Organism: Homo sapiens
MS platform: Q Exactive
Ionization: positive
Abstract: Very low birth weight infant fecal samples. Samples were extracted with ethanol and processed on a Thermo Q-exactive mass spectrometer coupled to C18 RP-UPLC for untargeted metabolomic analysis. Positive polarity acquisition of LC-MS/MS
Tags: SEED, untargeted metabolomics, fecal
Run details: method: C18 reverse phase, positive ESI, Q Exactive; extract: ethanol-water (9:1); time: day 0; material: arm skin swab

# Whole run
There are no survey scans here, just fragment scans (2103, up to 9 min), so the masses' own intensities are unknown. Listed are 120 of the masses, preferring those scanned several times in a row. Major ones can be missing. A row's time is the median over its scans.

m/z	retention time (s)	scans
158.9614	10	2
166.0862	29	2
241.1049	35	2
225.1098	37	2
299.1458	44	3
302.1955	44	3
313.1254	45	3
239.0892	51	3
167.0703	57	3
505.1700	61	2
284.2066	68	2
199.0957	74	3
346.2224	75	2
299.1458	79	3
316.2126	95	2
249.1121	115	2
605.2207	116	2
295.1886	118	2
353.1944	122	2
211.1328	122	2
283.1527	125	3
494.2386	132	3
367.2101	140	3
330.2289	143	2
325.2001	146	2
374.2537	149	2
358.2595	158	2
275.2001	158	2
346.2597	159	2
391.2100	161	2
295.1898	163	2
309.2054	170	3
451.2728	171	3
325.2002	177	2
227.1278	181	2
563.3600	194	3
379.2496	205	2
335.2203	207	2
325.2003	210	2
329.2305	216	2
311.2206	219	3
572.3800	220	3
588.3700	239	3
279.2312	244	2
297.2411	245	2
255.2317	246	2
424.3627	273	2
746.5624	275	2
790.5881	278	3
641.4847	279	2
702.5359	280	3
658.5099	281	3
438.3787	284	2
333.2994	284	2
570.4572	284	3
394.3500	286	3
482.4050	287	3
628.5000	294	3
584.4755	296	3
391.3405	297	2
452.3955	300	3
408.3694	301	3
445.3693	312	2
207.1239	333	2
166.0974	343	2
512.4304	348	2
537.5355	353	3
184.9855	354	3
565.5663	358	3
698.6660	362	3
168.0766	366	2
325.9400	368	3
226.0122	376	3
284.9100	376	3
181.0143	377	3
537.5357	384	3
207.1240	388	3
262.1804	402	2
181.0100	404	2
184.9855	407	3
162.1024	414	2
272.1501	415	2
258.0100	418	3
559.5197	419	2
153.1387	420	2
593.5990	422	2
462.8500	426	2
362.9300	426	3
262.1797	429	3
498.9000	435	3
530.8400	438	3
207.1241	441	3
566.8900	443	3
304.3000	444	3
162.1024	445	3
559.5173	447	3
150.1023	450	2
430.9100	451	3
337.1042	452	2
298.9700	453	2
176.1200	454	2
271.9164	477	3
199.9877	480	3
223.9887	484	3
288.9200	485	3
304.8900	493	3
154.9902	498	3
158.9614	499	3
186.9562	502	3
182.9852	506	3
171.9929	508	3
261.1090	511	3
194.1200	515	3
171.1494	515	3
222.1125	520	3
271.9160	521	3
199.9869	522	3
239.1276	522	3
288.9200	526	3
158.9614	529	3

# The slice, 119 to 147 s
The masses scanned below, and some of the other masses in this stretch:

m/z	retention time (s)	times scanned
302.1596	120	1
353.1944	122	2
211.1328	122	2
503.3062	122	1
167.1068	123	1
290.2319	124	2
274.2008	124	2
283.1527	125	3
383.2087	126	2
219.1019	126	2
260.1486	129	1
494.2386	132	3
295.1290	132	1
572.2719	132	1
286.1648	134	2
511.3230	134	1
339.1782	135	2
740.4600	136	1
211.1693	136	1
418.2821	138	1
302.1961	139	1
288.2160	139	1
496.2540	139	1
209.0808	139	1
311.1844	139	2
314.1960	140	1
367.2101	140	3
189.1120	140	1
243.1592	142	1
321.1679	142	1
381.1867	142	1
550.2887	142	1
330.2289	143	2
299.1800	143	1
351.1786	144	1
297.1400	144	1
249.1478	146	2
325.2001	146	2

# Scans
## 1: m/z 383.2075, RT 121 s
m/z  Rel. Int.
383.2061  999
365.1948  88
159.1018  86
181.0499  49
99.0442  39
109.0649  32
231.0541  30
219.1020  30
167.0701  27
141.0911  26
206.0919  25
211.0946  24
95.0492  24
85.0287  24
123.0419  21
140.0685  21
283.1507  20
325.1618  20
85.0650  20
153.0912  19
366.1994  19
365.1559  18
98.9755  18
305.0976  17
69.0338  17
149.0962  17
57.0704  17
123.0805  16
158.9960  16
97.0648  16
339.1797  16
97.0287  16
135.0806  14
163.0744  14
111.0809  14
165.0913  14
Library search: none. Candidate ion formulas, none certain: C21H27N4O3+ 0.62. The first would be C21H26N4O3 as [M+H]+. Assuming C21H27N4O3+: fragments: 365.1948 C21H25N4O2+, 339.1797 C19H23N4O2+, 219.1020 C13H15O3+, 206.0919 C10H12N3O2+, 167.0701 C9H11O3+, 165.0913 C10H13O2+, 163.0744 C10H11O2+, 159.1018 C8H15O3+, 153.0912 C9H13O2+, 149.0962 C10H13O+, 141.0911 C8H13O2+, 135.0806 C9H11O+, 111.0809 C7H11O+, 109.0649 C7H9O+, 99.0442 C5H7O2+, 97.0648 C6H9O+, 97.0287 C5H5O2+, 95.0492 C6H7O+, 85.0650 C5H9O+, 85.0287 C4H5O2+, 69.0338 C4H5O+, 57.0704 C4H9+.

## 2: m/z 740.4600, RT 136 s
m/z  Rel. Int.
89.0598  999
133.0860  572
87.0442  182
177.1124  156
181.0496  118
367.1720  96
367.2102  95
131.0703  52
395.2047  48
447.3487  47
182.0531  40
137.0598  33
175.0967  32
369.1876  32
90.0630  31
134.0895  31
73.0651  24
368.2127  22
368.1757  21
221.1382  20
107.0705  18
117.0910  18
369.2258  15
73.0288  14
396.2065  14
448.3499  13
Likely HO-PEG16-OH, OCCOCCOCCOCCOCCOCCOCCOCCOCCOCCOCCOCCOCCOCCOCCOCCO (C32H66O17, [M+NH4]+). Class: Organooxygen compounds.
Possible structures for C32H66O17 [M+NH4]+ (probability):
  HO-PEG16-OH, OCCOCCOCCOCCOCCOCCOCCOCCOCCOCCOCCOCCOCCOCCOCCOCCO (0.82)
  other (0.18)
Assigned peaks:
  m/z 395.2047 C21H31O7+
  m/z 367.2102 C20H31O6+
  m/z 181.0496 C9H9O4+
  m/z 177.1124 C8H17O4+ from *CCOCCOCCOCCO
  m/z 133.0860 C6H13O3+ from *CCOCCOCCO
  m/z 131.0703 C6H11O3+
  m/z 89.0598 C4H9O2+ from *CCOCCO
  m/z 87.0442 C4H7O2+

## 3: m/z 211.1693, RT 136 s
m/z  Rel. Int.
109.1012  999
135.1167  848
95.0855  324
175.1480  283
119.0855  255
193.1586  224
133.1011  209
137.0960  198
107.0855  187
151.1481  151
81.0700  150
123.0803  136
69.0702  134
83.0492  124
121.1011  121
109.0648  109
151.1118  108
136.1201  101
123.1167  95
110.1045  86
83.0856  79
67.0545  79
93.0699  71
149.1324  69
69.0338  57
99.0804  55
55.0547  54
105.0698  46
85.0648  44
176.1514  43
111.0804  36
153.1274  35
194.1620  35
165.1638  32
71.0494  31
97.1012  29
C13H23O2+; most likely C13H22O2 as [M+H]+. No structure assigned.
Assigned peaks:
  m/z 193.1586 C13H21O+ loss of H2O
  m/z 175.1480 C13H19+ loss of 2 H2O
  m/z 151.1481 C11H19+ loss of C2H4O2
  m/z 151.1118 C10H15O+ loss of C3H8O
  m/z 149.1324 C11H17+ loss of C2H6O2
  m/z 137.0960 C9H13O+ loss of C4H10O
  m/z 135.1167 C10H15+ loss of C3H8O2
  m/z 133.1011 C10H13+
  m/z 123.1167 C9H15+ loss of C4H8O2
  m/z 109.1012 C8H13+
  m/z 109.0648 C7H9O+
  m/z 107.0855 C8H11+
  m/z 105.0698 C8H9+
  m/z 99.0804 C6H11O+
  m/z 95.0855 C7H11+
  m/z 93.0699 C7H9+
  m/z 85.0648 C5H9O+
  m/z 83.0856 C6H11+
  m/z 83.0492 C5H7O+
  m/z 81.0700 C6H9+
  m/z 69.0702 C5H9+
  m/z 69.0338 C4H5O+
  m/z 67.0545 C5H7+
  m/z 55.0547 C4H7+

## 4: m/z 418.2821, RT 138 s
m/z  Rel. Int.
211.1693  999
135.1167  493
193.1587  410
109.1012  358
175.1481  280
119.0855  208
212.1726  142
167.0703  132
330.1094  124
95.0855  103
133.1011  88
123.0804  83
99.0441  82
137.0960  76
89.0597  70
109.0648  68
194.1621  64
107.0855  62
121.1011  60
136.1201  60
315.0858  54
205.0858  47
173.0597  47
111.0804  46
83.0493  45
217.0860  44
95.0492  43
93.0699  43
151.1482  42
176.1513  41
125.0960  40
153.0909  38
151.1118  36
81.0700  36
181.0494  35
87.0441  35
C21H40NO7+; most likely C21H36O7 as [M+NH4]+. No structure assigned.
Assigned peaks:
  m/z 217.0860 C13H13O3+
  m/z 211.1693 C13H23O2+
  m/z 205.0858 C12H13O3+
  m/z 193.1587 C13H21O+
  m/z 175.1481 C13H19+
  m/z 173.0597 C11H9O2+
  m/z 167.0703 C9H11O3+
  m/z 151.1482 C11H19+
  m/z 137.0960 C9H13O+
  m/z 135.1167 C10H15+
  m/z 133.1011 C10H13+
  m/z 119.0855 C9H11+
  m/z 111.0804 C7H11O+
  m/z 109.1012 C8H13+
  m/z 109.0648 C7H9O+
  m/z 107.0855 C8H11+
  m/z 99.0441 C5H7O2+
  m/z 95.0855 C7H11+
  m/z 95.0492 C6H7O+
  m/z 93.0699 C7H9+
  m/z 89.0597 C4H9O2+
  m/z 83.0493 C5H7O+

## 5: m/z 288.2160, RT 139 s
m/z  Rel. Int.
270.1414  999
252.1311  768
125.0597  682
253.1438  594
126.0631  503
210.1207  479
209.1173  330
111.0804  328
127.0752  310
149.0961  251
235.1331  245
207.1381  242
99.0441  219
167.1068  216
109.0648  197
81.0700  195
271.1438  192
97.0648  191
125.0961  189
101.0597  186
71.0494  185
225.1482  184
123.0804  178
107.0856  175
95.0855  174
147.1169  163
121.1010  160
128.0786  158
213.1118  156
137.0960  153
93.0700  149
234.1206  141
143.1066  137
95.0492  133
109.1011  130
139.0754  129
Ion formula C15H30NO4+; adduct and structure open. This scan alone may not settle the call.
Assigned peaks:
  m/z 225.1482 C13H21O3+
  m/z 207.1381 C13H19O2+
  m/z 149.0961 C10H13O+
  m/z 147.1169 C11H15+
  m/z 143.1066 C8H15O2+
  m/z 139.0754 C8H11O2+
  m/z 137.0960 C9H13O+
  m/z 127.0752 C7H11O2+
  m/z 125.0597 C7H9O2+
  m/z 111.0804 C7H11O+
  m/z 109.1011 C8H13+
  m/z 109.0648 C7H9O+
  m/z 107.0856 C8H11+
  m/z 101.0597 C5H9O2+
  m/z 99.0441 C5H7O2+
  m/z 97.0648 C6H9O+
  m/z 95.0855 C7H11+
  m/z 95.0492 C6H7O+
  m/z 93.0700 C7H9+
  m/z 81.0700 C6H9+
  m/z 71.0494 C4H7O+

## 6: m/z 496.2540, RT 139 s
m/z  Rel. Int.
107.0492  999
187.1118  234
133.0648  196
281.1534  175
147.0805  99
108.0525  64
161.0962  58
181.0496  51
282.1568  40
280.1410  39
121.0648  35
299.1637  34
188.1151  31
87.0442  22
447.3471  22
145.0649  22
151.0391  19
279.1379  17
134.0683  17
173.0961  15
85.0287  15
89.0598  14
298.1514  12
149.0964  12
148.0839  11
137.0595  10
Tentatively OCC1OC(OC(CCc2ccc(O)cc2)CC(O)CCc2ccc(O)cc2)C(O)C(O)C1O or a related isomer (C25H34O9, [M+NH4]+).
Assigned peaks:
  m/z 187.1118 C13H15O+
  m/z 181.0496 C9H9O4+
  m/z 161.0962 C11H13O+
  m/z 147.0805 C10H11O+
  m/z 133.0648 C9H9O+
  m/z 107.0492 C7H7O+

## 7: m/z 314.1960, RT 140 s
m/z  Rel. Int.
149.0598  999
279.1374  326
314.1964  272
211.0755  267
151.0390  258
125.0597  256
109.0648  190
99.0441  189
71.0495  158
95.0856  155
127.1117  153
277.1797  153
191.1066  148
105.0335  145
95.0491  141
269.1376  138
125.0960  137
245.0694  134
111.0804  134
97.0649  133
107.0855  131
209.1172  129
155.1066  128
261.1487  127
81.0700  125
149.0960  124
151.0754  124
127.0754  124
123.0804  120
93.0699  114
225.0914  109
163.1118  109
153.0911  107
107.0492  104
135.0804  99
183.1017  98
Best ion formula, uncertain: C16H28NO5+. This scan alone may not settle the call.
Assigned peaks:
  m/z 314.1964 precursor
  m/z 269.1376 C14H21O5+ loss of C2H7N
  m/z 261.1487 C16H21O3+ loss of 2 H2O + NH3
  m/z 209.1172 C12H17O3+
  m/z 183.1017 C10H15O3+
  m/z 163.1118 C11H15O+
  m/z 155.1066 C9H15O2+
  m/z 153.0911 C9H13O2+
  m/z 151.0754 C9H11O2+
  m/z 151.0390 C8H7O3+
  m/z 149.0960 C10H13O+
  m/z 149.0598 C9H9O2+
  m/z 135.0804 C9H11O+
  m/z 127.1117 C8H15O+
  m/z 127.0754 C7H11O2+
  m/z 125.0597 C7H9O2+
  m/z 111.0804 C7H11O+
  m/z 109.0648 C7H9O+
  m/z 107.0855 C8H11+
  m/z 107.0492 C7H7O+
  m/z 105.0335 C7H5O+
  m/z 99.0441 C5H7O2+
  m/z 97.0649 C6H9O+
  m/z 95.0856 C7H11+
  m/z 95.0491 C6H7O+
  m/z 93.0699 C7H9+
  m/z 81.0700 C6H9+
  m/z 71.0495 C4H7O+

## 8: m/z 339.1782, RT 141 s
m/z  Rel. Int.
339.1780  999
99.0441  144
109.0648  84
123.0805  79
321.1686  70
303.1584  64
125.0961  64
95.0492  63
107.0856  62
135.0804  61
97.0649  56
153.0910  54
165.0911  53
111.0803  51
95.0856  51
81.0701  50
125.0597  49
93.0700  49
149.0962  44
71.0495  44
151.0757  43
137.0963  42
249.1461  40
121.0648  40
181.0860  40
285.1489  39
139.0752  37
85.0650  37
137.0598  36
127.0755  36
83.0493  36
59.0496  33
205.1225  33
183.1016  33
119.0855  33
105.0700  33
Best ion formula, uncertain: C18H27O6+. This scan alone may not settle the call.
Assigned peaks:
  m/z 339.1780 precursor
  m/z 321.1686 C18H25O5+ loss of H2O
  m/z 303.1584 C18H23O4+ loss of 2 H2O
  m/z 285.1489 C18H21O3+ loss of 3 H2O
  m/z 205.1225 C13H17O2+
  m/z 183.1016 C10H15O3+
  m/z 181.0860 C10H13O3+
  m/z 165.0911 C10H13O2+
  m/z 153.0910 C9H13O2+
  m/z 151.0757 C9H11O2+
  m/z 149.0962 C10H13O+
  m/z 139.0752 C8H11O2+
  m/z 137.0963 C9H13O+
  m/z 137.0598 C8H9O2+
  m/z 135.0804 C9H11O+
  m/z 127.0755 C7H11O2+
  m/z 125.0597 C7H9O2+
  m/z 121.0648 C8H9O+
  m/z 119.0855 C9H11+
  m/z 111.0803 C7H11O+
  m/z 109.0648 C7H9O+
  m/z 107.0856 C8H11+
  m/z 105.0700 C8H9+
  m/z 99.0441 C5H7O2+
  m/z 97.0649 C6H9O+
  m/z 95.0856 C7H11+
  m/z 95.0492 C6H7O+
  m/z 93.0700 C7H9+
  m/z 85.0650 C5H9O+
  m/z 83.0493 C5H7O+
  m/z 81.0701 C6H9+
  m/z 71.0495 C4H7O+
  m/z 59.0496 C3H7O+

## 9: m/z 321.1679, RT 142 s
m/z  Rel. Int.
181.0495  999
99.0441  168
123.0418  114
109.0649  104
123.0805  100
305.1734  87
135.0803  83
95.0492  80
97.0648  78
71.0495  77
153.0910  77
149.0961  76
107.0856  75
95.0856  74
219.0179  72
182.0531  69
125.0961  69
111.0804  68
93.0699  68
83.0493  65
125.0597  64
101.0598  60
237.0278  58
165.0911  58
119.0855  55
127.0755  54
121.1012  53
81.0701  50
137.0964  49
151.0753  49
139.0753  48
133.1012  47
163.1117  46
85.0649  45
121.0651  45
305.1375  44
Best ion formula, uncertain: C16H26NaO5+. This ion alone may not settle the call.
Assigned peaks:
  m/z 305.1375 C15H22NaO5+ loss of CH4
  m/z 181.0495 C9H9O4+
  m/z 165.0911 C10H13O2+
  m/z 163.1117 C11H15O+
  m/z 153.0910 C9H13O2+
  m/z 151.0753 C9H11O2+
  m/z 149.0961 C10H13O+
  m/z 139.0753 C8H11O2+
  m/z 137.0964 C9H13O+
  m/z 135.0803 C9H11O+
  m/z 133.1012 C10H13+
  m/z 127.0755 C7H11O2+
  m/z 125.0597 C7H9O2+
  m/z 123.0418 C5H8NaO2+
  m/z 121.0651 C8H9O+
  m/z 119.0855 C9H11+
  m/z 111.0804 C7H11O+
  m/z 109.0649 C7H9O+
  m/z 107.0856 C8H11+
  m/z 101.0598 C5H9O2+
  m/z 99.0441 C5H7O2+
  m/z 97.0648 C6H9O+
  m/z 95.0856 C7H11+
  m/z 95.0492 C6H7O+
  m/z 93.0699 C7H9+
  m/z 85.0649 C5H9O+
  m/z 83.0493 C5H7O+
  m/z 81.0701 C6H9+
  m/z 71.0495 C4H7O+

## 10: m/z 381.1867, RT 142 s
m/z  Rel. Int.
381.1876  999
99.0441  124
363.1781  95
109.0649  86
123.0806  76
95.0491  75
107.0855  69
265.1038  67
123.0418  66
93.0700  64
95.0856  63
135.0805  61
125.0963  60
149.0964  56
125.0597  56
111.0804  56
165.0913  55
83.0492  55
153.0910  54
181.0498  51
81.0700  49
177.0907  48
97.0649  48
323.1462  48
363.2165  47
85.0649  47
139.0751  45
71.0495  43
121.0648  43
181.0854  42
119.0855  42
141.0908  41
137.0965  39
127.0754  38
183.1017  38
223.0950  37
C18H30NaO7+; most likely C18H30O7 as [M+Na]+. No structure assigned. This scan alone may not settle the call.
Assigned peaks:
  m/z 381.1876 precursor
  m/z 363.1781 C18H28NaO6+ loss of H2O
  m/z 323.1462 C15H24NaO6+ loss of C3H6O
  m/z 265.1038 C12H18NaO5+
  m/z 183.1017 C10H15O3+
  m/z 181.0854 C10H13O3+
  m/z 181.0498 C9H9O4+
  m/z 177.0907 C11H13O2+
  m/z 165.0913 C10H13O2+
  m/z 153.0910 C9H13O2+
  m/z 149.0964 C10H13O+
  m/z 141.0908 C8H13O2+
  m/z 139.0751 C8H11O2+
  m/z 137.0965 C9H13O+
  m/z 135.0805 C9H11O+
  m/z 127.0754 C7H11O2+
  m/z 125.0597 C7H9O2+
  m/z 123.0418 C5H8NaO2+
  m/z 121.0648 C8H9O+
  m/z 119.0855 C9H11+
  m/z 111.0804 C7H11O+
  m/z 109.0649 C7H9O+
  m/z 107.0855 C8H11+
  m/z 99.0441 C5H7O2+
  m/z 97.0649 C6H9O+
  m/z 95.0856 C7H11+
  m/z 95.0491 C6H7O+
  m/z 93.0700 C7H9+
  m/z 85.0649 C5H9O+
  m/z 83.0492 C5H7O+
  m/z 81.0700 C6H9+
  m/z 71.0495 C4H7O+

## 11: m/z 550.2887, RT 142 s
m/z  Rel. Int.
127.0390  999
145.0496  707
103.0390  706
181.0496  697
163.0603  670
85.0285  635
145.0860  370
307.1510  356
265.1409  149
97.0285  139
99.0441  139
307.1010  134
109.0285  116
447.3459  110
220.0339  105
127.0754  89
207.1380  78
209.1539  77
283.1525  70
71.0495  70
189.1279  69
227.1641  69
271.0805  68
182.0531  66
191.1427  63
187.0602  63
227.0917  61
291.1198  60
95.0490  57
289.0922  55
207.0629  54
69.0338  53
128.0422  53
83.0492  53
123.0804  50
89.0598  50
Best ion formula, uncertain: C25H44NO12+. This scan alone may not settle the call.
Assigned peaks:
  m/z 307.1010 C12H19O9+
  m/z 289.0922 C12H17O8+
  m/z 283.1525 C15H23O5+
  m/z 271.0805 C12H15O7+
  m/z 227.1641 C13H23O3+
  m/z 227.0917 C11H15O5+
  m/z 209.1539 C13H21O2+
  m/z 207.1380 C13H19O2+
  m/z 191.1427 C13H19O+
  m/z 189.1279 C13H17O+
  m/z 187.0602 C8H11O5+
  m/z 181.0496 C9H9O4+
  m/z 163.0603 C6H11O5+
  m/z 145.0860 C7H13O3+
  m/z 145.0496 C6H9O4+
  m/z 127.0754 C7H11O2+
  m/z 127.0390 C6H7O3+
  m/z 109.0285 C6H5O2+
  m/z 103.0390 C4H7O3+
  m/z 99.0441 C5H7O2+
  m/z 97.0285 C5H5O2+
  m/z 95.0490 C6H7O+
  m/z 89.0598 C4H9O2+
  m/z 85.0285 C4H5O2+
  m/z 83.0492 C5H7O+
  m/z 71.0495 C4H7O+
  m/z 69.0338 C4H5O+

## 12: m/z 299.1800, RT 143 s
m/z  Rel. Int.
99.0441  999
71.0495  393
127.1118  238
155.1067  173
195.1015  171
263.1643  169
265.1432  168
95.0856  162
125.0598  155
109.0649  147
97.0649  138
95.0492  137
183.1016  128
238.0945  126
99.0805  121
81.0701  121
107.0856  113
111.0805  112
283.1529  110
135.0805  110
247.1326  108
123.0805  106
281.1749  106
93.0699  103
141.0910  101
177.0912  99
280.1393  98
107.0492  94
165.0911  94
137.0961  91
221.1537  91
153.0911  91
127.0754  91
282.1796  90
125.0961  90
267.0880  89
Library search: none. No formula scored well. By mass alone: 107.0856 C8H11+, 95.0856 C7H11+, 93.0699 C7H9+, 81.0701 C6H9+.

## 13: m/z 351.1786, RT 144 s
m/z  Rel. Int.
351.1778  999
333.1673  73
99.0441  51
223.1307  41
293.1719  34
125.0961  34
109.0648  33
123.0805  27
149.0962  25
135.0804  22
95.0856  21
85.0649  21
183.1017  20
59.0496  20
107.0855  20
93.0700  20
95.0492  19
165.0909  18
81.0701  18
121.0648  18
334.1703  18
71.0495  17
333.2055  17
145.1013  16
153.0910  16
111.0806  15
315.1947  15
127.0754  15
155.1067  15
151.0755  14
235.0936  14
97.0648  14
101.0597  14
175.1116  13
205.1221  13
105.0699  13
C17H28NaO6+; most likely C17H28O6 as [M+Na]+. No structure assigned. This scan alone may not settle the call.
Assigned peaks:
  m/z 351.1778 precursor
  m/z 333.1673 C17H26NaO5+ loss of H2O
  m/z 293.1719 C15H26NaO4+ loss of C2H2O2
  m/z 235.0936 C11H16NaO4+
  m/z 223.1307 C11H20NaO3+
  m/z 205.1221 C13H17O2+
  m/z 183.1017 C10H15O3+
  m/z 175.1116 C12H15O+
  m/z 165.0909 C10H13O2+
  m/z 155.1067 C9H15O2+
  m/z 153.0910 C9H13O2+
  m/z 151.0755 C9H11O2+
  m/z 149.0962 C10H13O+
  m/z 145.1013 C11H13+
  m/z 135.0804 C9H11O+
  m/z 127.0754 C7H11O2+
  m/z 121.0648 C8H9O+
  m/z 111.0806 C7H11O+
  m/z 109.0648 C7H9O+
  m/z 107.0855 C8H11+
  m/z 105.0699 C8H9+
  m/z 101.0597 C5H9O2+
  m/z 99.0441 C5H7O2+
  m/z 97.0648 C6H9O+
  m/z 95.0856 C7H11+
  m/z 95.0492 C6H7O+
  m/z 93.0700 C7H9+
  m/z 85.0649 C5H9O+
  m/z 81.0701 C6H9+
  m/z 71.0495 C4H7O+
  m/z 59.0496 C3H7O+

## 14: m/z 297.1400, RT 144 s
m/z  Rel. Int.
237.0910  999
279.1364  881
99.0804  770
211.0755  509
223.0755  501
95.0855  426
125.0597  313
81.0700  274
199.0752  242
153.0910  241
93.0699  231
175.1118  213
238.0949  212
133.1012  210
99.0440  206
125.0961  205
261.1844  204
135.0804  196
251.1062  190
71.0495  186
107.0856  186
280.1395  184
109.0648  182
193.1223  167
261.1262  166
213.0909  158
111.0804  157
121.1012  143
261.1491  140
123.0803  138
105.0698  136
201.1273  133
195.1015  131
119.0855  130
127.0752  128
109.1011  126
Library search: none. No formula scored well. By mass alone: 133.1012 C10H13+, 119.0855 C9H11+, 109.1011 C8H13+, 107.0856 C8H11+, 105.0698 C8H9+, 95.0855 C7H11+, 93.0699 C7H9+, 81.0700 C6H9+.

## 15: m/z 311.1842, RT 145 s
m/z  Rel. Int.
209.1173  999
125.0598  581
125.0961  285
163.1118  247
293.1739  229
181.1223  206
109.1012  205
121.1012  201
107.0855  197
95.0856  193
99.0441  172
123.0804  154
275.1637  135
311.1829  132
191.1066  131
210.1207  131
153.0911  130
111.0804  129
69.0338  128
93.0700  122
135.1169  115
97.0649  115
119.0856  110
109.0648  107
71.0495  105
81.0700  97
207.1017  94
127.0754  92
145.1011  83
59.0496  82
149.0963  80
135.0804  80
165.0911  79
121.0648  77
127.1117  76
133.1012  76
C17H27O5+; most likely C17H26O5 as [M+H]+. No structure assigned. This scan alone may not settle the call.
Assigned peaks:
  m/z 311.1829 precursor
  m/z 293.1739 C17H25O4+ loss of H2O
  m/z 275.1637 C17H23O3+ loss of 2 H2O
  m/z 209.1173 C12H17O3+
  m/z 207.1017 C12H15O3+
  m/z 191.1066 C12H15O2+
  m/z 181.1223 C11H17O2+
  m/z 165.0911 C10H13O2+
  m/z 163.1118 C11H15O+
  m/z 153.0911 C9H13O2+
  m/z 149.0963 C10H13O+
  m/z 145.1011 C11H13+
  m/z 135.1169 C10H15+
  m/z 135.0804 C9H11O+
  m/z 133.1012 C10H13+
  m/z 127.1117 C8H15O+
  m/z 127.0754 C7H11O2+
  m/z 125.0598 C7H9O2+
  m/z 121.0648 C8H9O+
  m/z 119.0856 C9H11+
  m/z 111.0804 C7H11O+
  m/z 109.1012 C8H13+
  m/z 109.0648 C7H9O+
  m/z 107.0855 C8H11+
  m/z 99.0441 C5H7O2+
  m/z 97.0649 C6H9O+
  m/z 95.0856 C7H11+
  m/z 93.0700 C7H9+
  m/z 81.0700 C6H9+
  m/z 71.0495 C4H7O+
  m/z 69.0338 C4H5O+
  m/z 59.0496 C3H7O+

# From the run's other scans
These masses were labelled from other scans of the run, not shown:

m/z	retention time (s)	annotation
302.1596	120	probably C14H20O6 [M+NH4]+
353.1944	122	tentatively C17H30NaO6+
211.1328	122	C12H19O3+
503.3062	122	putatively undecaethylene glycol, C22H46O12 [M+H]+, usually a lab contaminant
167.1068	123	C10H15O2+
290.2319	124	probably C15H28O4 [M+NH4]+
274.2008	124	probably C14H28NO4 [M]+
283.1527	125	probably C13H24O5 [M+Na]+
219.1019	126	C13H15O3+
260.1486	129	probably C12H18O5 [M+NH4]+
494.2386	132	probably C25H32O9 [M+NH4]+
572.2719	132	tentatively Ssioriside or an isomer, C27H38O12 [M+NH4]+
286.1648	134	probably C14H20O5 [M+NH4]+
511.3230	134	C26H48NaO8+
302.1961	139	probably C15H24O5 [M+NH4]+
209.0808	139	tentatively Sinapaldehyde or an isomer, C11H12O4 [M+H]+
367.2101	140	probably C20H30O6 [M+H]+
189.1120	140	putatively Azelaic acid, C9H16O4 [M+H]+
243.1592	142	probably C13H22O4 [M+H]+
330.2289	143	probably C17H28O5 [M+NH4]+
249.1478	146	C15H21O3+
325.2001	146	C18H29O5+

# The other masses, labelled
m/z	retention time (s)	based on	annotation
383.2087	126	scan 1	unknown
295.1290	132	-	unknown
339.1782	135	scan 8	tentatively C18H27O6+
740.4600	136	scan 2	likely HO-PEG16-OH, C32H66O17 [M+NH4]+, usually a lab contaminant
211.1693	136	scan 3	probably C13H22O2 [M+H]+
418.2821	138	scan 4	probably C21H36O7 [M+NH4]+
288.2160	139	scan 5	probably C15H30NO4+
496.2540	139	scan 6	tentatively OCC1OC(OC(CCc2ccc(O)cc2)CC(O)CCc2ccc(O)cc2)C(O)C(O)C1O or an isomer, C25H34O9 [M+NH4]+
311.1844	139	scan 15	probably C17H26O5 [M+H]+
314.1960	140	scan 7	tentatively C16H28NO5+
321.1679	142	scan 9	tentatively C16H26NaO5+
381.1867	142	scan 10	probably C18H30O7 [M+Na]+
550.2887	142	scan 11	tentatively C25H44NO12+
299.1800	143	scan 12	unknown
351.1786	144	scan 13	probably C17H28O6 [M+Na]+
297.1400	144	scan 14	unknown